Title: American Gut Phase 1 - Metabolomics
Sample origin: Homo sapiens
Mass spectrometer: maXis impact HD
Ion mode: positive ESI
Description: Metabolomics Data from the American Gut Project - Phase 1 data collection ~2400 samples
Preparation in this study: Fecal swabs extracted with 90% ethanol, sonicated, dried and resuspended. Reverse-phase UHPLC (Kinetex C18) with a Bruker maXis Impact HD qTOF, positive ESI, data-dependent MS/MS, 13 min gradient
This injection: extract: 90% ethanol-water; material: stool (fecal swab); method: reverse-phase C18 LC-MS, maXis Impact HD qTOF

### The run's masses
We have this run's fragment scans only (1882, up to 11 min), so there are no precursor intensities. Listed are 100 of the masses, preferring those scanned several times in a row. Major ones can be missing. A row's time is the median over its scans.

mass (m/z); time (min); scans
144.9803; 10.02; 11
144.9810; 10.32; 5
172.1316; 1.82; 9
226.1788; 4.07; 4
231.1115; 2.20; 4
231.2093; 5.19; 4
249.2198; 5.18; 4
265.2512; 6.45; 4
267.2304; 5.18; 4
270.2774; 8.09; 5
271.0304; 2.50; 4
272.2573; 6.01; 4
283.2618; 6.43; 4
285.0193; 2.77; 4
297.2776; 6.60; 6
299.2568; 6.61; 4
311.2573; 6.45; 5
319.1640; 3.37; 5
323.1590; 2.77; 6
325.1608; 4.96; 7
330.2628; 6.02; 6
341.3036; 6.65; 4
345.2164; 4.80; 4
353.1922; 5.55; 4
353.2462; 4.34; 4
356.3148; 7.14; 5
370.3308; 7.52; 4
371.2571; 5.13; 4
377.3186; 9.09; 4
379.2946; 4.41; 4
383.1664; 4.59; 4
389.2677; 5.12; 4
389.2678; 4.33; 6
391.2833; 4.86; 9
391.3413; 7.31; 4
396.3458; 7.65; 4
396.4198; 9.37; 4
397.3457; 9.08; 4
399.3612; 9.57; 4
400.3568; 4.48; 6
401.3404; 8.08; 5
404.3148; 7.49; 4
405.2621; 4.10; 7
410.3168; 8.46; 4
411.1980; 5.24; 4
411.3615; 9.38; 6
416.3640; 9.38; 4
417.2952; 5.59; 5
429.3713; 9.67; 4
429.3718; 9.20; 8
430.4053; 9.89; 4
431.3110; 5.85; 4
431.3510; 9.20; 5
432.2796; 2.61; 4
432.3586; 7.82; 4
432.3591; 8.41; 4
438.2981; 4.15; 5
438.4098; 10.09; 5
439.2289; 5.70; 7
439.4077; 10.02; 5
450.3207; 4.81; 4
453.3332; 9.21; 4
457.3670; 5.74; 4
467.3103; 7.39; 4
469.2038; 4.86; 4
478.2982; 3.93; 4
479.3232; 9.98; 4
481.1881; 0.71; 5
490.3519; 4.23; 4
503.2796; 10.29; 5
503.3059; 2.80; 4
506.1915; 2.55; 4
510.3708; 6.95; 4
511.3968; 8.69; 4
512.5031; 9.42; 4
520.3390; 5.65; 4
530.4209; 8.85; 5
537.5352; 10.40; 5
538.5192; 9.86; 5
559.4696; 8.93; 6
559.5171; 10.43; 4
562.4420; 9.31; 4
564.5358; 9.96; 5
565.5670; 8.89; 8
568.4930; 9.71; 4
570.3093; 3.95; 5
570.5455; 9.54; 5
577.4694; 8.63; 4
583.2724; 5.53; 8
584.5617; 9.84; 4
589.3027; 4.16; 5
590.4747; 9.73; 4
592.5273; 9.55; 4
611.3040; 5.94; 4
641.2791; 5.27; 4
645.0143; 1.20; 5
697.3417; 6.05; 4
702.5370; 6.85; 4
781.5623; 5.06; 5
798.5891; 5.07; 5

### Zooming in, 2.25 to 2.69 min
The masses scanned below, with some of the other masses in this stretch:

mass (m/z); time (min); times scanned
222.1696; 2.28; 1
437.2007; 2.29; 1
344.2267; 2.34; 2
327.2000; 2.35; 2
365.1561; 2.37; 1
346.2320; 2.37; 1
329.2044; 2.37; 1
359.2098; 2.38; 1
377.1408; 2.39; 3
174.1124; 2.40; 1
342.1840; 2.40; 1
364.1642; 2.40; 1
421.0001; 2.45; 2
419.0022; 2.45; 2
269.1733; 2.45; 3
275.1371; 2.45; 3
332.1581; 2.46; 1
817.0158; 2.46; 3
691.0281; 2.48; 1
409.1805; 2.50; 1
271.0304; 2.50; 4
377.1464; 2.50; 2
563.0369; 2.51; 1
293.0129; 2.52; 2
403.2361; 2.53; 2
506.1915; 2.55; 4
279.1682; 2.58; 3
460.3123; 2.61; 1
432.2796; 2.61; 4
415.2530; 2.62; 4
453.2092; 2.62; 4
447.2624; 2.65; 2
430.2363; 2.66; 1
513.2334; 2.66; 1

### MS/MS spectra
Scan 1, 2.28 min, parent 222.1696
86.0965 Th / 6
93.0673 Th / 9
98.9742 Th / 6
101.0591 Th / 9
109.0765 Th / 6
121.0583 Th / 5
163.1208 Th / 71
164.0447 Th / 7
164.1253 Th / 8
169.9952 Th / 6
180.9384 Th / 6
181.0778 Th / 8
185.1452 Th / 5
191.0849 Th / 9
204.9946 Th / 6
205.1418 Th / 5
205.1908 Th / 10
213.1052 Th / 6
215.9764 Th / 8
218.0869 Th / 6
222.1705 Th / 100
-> Ion formula probably C11H20N5+. The call may need more than this one scan.
Annotated peaks:
  86.0965 C5H12N+
  163.1208 C10H15N2+ loss of CH5N3
  205.1418 C11H17N4+ loss of NH3
  222.1705 precursor

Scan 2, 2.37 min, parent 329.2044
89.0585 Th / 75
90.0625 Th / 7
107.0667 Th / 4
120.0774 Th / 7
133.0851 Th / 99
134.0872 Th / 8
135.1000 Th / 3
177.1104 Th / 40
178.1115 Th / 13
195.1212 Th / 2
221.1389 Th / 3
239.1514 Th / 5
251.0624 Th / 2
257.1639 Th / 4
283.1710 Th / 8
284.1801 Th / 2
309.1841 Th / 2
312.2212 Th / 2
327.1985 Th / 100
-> Fragments with one fitting formula: 133.0851 C6H13O3+, 89.0585 C4H9O2+. No confident formula. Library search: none.

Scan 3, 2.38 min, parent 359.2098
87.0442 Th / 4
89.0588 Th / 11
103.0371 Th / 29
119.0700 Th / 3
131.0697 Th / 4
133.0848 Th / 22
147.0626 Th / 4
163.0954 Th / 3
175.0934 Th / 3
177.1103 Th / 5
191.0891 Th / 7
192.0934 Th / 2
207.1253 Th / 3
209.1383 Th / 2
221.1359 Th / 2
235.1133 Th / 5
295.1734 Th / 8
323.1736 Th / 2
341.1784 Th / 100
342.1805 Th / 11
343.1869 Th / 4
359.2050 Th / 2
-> Reads as magnesium adduct ion (MgC17H35O4S+).

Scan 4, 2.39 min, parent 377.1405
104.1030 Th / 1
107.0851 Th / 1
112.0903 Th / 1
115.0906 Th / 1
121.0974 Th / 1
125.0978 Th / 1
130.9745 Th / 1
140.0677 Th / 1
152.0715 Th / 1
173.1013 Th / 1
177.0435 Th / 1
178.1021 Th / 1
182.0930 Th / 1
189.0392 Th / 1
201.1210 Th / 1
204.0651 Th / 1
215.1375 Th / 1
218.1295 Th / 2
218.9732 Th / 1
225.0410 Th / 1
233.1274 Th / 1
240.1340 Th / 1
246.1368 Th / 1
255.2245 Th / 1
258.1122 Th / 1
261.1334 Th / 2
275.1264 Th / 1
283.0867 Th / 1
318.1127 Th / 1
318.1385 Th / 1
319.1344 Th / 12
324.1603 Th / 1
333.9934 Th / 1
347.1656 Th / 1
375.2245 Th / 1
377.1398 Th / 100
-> Ion formula probably C14H26NaO10+. A better scan would help confirm this.
Annotated peaks:
  107.0851 C8H11+
  377.1398 precursor

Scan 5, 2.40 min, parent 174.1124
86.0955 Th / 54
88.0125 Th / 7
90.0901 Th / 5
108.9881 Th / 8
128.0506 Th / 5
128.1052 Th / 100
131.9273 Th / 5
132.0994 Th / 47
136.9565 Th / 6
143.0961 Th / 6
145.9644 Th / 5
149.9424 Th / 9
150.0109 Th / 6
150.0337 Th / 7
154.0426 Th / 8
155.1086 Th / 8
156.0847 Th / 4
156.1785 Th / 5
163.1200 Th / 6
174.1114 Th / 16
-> [M+H]+ of C8H15NO3; a weak lead is N-acetyl-l-leucine, CC(=O)NC(CC(C)C)C(=O)O or something close to it. A better scan would help confirm this.
Annotated peaks:
  86.0955 C5H12N+ loss of C3H4O3
  90.0901 C4H12NO+ loss of C4H4O2
  128.1052 C7H14NO+ loss of CH2O2
  174.1114 precursor

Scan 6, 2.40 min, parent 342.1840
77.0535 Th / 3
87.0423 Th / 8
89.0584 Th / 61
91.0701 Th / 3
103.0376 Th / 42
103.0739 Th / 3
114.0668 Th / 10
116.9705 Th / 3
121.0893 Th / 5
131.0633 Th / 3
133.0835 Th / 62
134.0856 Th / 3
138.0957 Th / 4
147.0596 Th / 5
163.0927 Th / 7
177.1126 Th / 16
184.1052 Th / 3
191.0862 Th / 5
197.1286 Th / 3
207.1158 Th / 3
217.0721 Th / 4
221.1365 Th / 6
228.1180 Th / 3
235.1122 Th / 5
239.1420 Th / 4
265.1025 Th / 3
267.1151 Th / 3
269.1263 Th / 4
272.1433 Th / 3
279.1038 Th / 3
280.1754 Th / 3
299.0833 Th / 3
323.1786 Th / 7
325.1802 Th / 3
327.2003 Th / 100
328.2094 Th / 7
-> Reads as magnesium adduct ion (MgC18H28N3S+).

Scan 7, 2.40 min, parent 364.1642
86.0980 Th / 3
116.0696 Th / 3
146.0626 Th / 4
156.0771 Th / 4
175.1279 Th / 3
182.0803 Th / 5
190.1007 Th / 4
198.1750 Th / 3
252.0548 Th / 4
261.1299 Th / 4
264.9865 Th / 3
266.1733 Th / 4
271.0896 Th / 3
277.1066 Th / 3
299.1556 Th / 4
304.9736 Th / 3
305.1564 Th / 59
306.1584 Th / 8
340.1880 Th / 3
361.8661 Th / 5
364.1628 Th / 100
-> Ion formula probably C21H22N3O3+.

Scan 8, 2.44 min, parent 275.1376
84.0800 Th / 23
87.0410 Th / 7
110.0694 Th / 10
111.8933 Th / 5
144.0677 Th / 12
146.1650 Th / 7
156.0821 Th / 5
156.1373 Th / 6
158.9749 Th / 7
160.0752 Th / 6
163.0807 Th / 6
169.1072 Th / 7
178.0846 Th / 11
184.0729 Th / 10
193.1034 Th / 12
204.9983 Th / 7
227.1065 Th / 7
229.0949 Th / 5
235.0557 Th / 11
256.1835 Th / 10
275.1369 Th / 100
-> Mass differences fit C2H6O to 229.0949, C3H9NO2 to 184.0729. Fragments with one fitting formula: 84.0800 C5H10N+. No confident formula. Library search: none.

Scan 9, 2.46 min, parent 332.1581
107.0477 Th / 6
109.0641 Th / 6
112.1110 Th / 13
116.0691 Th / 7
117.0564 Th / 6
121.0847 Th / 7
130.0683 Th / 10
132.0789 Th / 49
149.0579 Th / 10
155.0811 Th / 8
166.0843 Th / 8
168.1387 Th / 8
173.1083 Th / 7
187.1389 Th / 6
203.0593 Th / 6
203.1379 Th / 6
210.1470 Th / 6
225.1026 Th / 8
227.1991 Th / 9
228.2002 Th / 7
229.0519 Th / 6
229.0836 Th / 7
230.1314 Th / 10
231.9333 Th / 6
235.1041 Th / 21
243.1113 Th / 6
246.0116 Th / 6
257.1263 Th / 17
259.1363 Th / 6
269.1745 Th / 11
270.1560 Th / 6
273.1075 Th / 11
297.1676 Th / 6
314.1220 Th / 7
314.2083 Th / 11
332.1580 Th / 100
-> Fragments with one fitting formula: 132.0789 C9H10N+, 121.0847 C5H13O3+, 116.0691 C5H10NO2+, 112.1110 C7H14N+. No confident formula. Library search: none.

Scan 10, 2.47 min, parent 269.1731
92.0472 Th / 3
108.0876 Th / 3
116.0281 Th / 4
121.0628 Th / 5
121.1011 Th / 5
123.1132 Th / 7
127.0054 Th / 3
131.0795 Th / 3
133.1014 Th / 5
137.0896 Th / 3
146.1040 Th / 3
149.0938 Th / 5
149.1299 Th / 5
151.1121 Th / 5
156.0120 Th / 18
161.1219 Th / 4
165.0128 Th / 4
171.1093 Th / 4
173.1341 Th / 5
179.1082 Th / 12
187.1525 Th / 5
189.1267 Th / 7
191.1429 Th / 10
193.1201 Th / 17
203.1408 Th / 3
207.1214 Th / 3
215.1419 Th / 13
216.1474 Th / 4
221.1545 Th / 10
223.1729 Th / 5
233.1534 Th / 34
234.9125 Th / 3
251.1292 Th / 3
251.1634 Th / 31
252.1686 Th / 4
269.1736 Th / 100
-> Composition C15H25O4+; not identified further.

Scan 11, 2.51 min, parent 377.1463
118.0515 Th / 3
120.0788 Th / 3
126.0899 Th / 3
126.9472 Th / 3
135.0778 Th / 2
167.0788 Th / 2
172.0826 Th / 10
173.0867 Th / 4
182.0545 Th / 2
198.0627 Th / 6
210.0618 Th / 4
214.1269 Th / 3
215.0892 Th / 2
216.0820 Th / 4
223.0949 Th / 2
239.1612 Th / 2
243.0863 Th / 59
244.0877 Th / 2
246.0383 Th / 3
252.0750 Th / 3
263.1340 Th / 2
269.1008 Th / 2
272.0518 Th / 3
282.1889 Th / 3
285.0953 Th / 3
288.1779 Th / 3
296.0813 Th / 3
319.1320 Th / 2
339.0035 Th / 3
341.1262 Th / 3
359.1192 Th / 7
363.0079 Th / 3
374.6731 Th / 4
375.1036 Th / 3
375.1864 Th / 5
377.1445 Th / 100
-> Tentatively Riboflavin, Cc1cc2nc3c(=O)[nH]c(=O)nc-3n(CC(O)C(O)C(O)CO)c2cc1C (C17H20N4O6, [M+H]+).
Chance of each structure for C17H20N4O6 [M+H]+:
  Riboflavin, Cc1cc2nc3c(=O)[nH]c(=O)nc-3n(CC(O)C(O)C(O)CO)c2cc1C 0.58
  Cc1ccc2c(nc3c(=O)[nH]c(=O)nc-3n2CC(O)C(O)C(O)CO)c1C 0.07
  Cc1cc2nc3[nH]c(=O)n(CC(O)C(O)C(O)CO)c(=O)c3nc2cc1C 0.03
  none of these 0.32
Annotated peaks:
  120.0788 C8H10N+
  126.0899 C7H12NO+
  167.0788 C8H11N2O2+
  182.0545 C7H8N3O3+
  243.0863 C12H11N4O2+
  246.0383 C12H8NO5+
  252.0750 C14H10N3O2+
  272.0518 C14H10NO5+
  285.0953 C14H13N4O3+ loss of C3H8O3
  377.1445 precursor

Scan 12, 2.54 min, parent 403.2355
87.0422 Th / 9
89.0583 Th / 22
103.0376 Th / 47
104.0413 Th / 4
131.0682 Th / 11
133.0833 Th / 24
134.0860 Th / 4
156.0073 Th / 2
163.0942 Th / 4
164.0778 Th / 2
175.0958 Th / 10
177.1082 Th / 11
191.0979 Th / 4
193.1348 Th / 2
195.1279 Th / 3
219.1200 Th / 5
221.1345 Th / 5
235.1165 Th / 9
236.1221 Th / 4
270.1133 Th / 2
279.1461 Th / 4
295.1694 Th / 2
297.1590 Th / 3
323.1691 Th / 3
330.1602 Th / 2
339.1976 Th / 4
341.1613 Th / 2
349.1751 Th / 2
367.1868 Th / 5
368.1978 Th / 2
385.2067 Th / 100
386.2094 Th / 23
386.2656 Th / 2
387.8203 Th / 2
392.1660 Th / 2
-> Reads as magnesium adduct ion (MgC14H36N4O6Na+).

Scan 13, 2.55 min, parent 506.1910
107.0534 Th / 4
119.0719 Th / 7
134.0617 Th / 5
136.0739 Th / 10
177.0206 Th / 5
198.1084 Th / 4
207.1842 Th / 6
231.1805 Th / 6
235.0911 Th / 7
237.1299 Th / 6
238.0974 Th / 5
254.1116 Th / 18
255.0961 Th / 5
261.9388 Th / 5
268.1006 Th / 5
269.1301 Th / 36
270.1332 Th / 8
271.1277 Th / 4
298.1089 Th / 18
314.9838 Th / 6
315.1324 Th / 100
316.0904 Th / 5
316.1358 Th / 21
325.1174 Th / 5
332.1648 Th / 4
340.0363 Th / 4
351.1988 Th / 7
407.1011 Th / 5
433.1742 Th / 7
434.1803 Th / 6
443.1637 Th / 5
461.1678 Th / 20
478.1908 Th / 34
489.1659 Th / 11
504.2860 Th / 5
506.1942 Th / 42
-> Ion C27H28N3O7+, likely [M+H]+ of C27H27N3O7; structure open.
Chance of each structure for C27H27N3O7 [M+H]+:
  NC1Cc2ccc(O)c(c2)Oc2ccc(cc2)CC(C(=O)O)NC(=O)C(Cc2ccc(O)cc2)NC1=O (in silico) 0.12
  NC1Cc2ccc(cc2)Oc2cc(ccc2O)CC(C(=O)O)NC(=O)C(Cc2ccc(O)cc2)NC1=O (in silico) 0.04
  none of these 0.84
Annotated peaks:
  136.0739 C8H10NO+
  235.0911 C8H15N2O6+
  254.1116 C11H16N3O4+
  255.0961 C11H15N2O5+
  271.1277 C12H19N2O5+
  298.1089 C20H14N2O+•
  315.1324 C17H19N2O4+
  316.0904 C15H14N3O5+
  407.1011 C25H15N2O4+
  433.1742 C25H25N2O5+ loss of C2H3NO2
  461.1678 C26H25N2O6+ loss of CH3NO
  478.1908 C26H28N3O6+ loss of CO

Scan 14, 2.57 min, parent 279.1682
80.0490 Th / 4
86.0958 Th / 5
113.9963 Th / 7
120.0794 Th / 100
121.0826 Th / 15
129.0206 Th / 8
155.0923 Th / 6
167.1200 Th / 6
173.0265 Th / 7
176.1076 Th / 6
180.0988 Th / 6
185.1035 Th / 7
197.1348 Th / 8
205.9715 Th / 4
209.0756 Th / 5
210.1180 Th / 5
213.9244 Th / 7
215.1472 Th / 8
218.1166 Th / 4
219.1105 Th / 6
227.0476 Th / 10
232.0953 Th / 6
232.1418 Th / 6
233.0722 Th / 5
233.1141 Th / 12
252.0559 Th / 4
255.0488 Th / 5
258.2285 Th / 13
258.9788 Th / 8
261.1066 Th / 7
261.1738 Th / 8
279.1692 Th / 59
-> [M+H]+ of C15H22N2O3; a weak lead is Phenylalanylisoleucine, CCC(C)C(NC(=O)C(N)Cc1ccccc1)C(=O)O or something close to it. Class: Carboxylic acids and derivatives.
Annotated peaks:
  80.0490 C5H6N+
  86.0958 C5H12N+
  120.0794 C8H10N+
  218.1166 C13H16NO2+ loss of C2H7NO
  219.1105 C12H15N2O2+ loss of C3H8O
  233.1141 C14H17O3+ loss of CH6N2
  279.1692 precursor

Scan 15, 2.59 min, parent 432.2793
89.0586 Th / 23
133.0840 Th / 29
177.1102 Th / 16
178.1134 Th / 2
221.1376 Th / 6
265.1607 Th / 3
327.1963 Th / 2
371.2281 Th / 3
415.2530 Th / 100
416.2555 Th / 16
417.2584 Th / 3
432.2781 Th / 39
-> Composition C18H42NO10+; not identified further. This ion alone may not settle the call.

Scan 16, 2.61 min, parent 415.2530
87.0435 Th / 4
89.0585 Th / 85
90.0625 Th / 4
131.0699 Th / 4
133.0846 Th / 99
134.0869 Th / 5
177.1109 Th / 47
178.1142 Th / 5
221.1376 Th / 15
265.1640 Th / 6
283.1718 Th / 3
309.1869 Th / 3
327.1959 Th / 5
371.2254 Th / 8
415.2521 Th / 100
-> Level 2: Nonaethylene glycol | C18H38O10 | [M+H]+ | OCCOCCOCCOCCOCCOCCOCCOCCOCCO.
Annotated peaks:
  87.0435 C4H7O2+
  89.0585 C4H9O2+ (piece *CCOCCO)
  131.0699 C6H11O3+
  133.0846 C6H13O3+ (piece *CCOCCOCCO)
  177.1109 C8H17O4+ (piece *CCOCCOCCOCCO)
  221.1376 C10H21O5+ (piece *CCOCCOCCOCCOCCO)
  283.1718 C12H27O7+ (piece *OCCOCCOCCOCCOCCOCCO)
  371.2254 C16H35O9+ loss of C2H4O
  415.2521 precursor

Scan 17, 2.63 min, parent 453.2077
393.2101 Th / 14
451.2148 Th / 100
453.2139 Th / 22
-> Comes out with scan 16, and the two masses fit one molecule, C18H38O10, as [M+H]+ there and [M+K]+ here. The ion is then C18H38KO10+.

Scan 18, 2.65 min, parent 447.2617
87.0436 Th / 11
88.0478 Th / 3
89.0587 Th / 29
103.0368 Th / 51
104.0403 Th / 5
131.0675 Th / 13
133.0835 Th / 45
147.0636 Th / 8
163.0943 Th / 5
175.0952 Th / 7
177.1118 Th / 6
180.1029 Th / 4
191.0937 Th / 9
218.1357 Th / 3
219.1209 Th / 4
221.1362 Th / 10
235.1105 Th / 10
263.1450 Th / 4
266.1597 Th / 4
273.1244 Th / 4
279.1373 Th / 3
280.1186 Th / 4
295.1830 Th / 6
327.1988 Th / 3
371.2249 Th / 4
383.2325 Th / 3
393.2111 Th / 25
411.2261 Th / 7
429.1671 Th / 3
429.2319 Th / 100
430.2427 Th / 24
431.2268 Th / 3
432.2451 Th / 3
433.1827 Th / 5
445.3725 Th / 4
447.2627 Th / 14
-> Fragments with one fitting formula: 89.0587 C4H9O2+, 87.0436 C4H7O2+. No confident formula. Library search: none.

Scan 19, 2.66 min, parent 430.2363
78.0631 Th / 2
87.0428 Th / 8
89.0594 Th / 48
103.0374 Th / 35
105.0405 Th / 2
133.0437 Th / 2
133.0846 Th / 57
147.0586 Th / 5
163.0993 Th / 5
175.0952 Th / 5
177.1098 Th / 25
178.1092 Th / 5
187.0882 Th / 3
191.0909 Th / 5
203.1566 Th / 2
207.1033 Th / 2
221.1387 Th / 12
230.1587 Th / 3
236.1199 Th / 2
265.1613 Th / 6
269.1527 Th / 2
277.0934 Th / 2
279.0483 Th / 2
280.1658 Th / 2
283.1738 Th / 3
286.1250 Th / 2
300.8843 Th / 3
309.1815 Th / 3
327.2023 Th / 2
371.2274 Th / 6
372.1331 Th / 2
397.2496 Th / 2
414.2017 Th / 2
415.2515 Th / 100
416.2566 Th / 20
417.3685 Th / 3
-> Fragments with one fitting formula: 103.0374 C4H7O3+, 89.0594 C4H9O2+, 87.0428 C4H7O2+. No confident formula. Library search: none.

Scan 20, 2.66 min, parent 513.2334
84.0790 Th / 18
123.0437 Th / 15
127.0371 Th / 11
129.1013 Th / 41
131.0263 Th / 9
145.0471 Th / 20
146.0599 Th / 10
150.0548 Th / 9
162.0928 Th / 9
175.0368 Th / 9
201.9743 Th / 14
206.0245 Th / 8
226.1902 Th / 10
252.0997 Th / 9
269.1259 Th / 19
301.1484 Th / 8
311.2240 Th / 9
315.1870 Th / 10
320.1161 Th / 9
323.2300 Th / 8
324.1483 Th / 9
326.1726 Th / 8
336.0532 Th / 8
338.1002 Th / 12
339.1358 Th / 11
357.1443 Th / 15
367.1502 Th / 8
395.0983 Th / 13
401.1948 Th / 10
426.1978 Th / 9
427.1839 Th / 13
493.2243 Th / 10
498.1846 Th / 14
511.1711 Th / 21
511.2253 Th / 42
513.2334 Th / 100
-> Mass differences fit HF to 493.2243. Fragments with one fitting formula: 123.0437 C7H7O2+, 84.0790 C5H10N+. No confident formula. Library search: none.

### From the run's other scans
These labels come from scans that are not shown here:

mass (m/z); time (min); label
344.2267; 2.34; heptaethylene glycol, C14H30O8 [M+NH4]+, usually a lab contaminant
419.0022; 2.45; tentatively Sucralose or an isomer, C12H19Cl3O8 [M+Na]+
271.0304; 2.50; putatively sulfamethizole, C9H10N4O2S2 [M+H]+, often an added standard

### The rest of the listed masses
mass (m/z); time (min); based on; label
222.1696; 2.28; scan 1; tentatively C11H20N5+
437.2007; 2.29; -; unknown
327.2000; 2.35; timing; probably [M+H]+ of the molecule that gives 344.2267 (heptaethylene glycol), usually a lab contaminant
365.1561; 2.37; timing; probably [M+K]+ of the molecule that gives 344.2267 (heptaethylene glycol), usually a lab contaminant
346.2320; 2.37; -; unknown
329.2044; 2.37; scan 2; unknown
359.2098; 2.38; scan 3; probably a magnesium adduct ion, in a PEG-type series, so probably a contaminant
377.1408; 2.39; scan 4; tentatively C14H26NaO10+
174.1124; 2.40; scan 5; tentatively N-acetyl-l-leucine or an isomer, C8H15NO3 [M+H]+
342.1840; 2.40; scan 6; probably a magnesium adduct ion
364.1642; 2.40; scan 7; tentatively C21H22N3O3+
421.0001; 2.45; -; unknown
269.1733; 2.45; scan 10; probably C15H25O4+
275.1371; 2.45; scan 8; unknown
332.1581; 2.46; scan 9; unknown
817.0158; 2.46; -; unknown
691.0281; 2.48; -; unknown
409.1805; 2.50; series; probably a PEG-type polymer or detergent, one of a series 44.026 Da apart in neutral mass
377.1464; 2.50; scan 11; tentatively Riboflavin, C17H20N4O6 [M+H]+
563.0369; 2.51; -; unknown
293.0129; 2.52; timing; probably [M+Na]+ of the molecule that gives 271.0304 (putatively sulfamethizole), often an added standard
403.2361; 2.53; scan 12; probably a magnesium adduct ion, in a PEG-type series, so probably a contaminant
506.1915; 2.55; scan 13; probably C27H27N3O7 [M+H]+
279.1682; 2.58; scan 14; tentatively Phenylalanylisoleucine or an isomer, C15H22N2O3 [M+H]+
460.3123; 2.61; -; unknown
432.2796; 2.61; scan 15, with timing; probably [M+NH4]+ of the molecule that gives 415.2530 (putatively Nonaethylene glycol), usually a lab contaminant
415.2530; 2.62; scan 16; putatively Nonaethylene glycol, C18H38O10 [M+H]+, usually a lab contaminant
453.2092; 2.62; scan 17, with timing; probably [M+K]+ of the molecule that gives 415.2530 (putatively Nonaethylene glycol), usually a lab contaminant
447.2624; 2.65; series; probably a PEG-type polymer or detergent, one of a series 44.026 Da apart in neutral mass
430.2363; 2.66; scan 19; unknown
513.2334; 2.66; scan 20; unknown

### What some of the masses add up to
- At 2.34 min, 3 masses probably come from one molecule, heptaethylene glycol (C14H30O8), usually a lab contaminant: 344.2267 [M+NH4]+, 327.2000 [M+H]+ and 365.1561 [M+K]+.
- At 2.50 min, 2 masses probably come from one molecule, putatively sulfamethizole (C9H10N4O2S2), often an added standard: 271.0304 [M+H]+ and 293.0129 [M+Na]+.
- At 2.62 min, 3 masses probably come from one molecule, putatively Nonaethylene glycol (C18H38O10), usually a lab contaminant: 415.2530 [M+H]+, 432.2796 [M+NH4]+ and 453.2092 [M+K]+.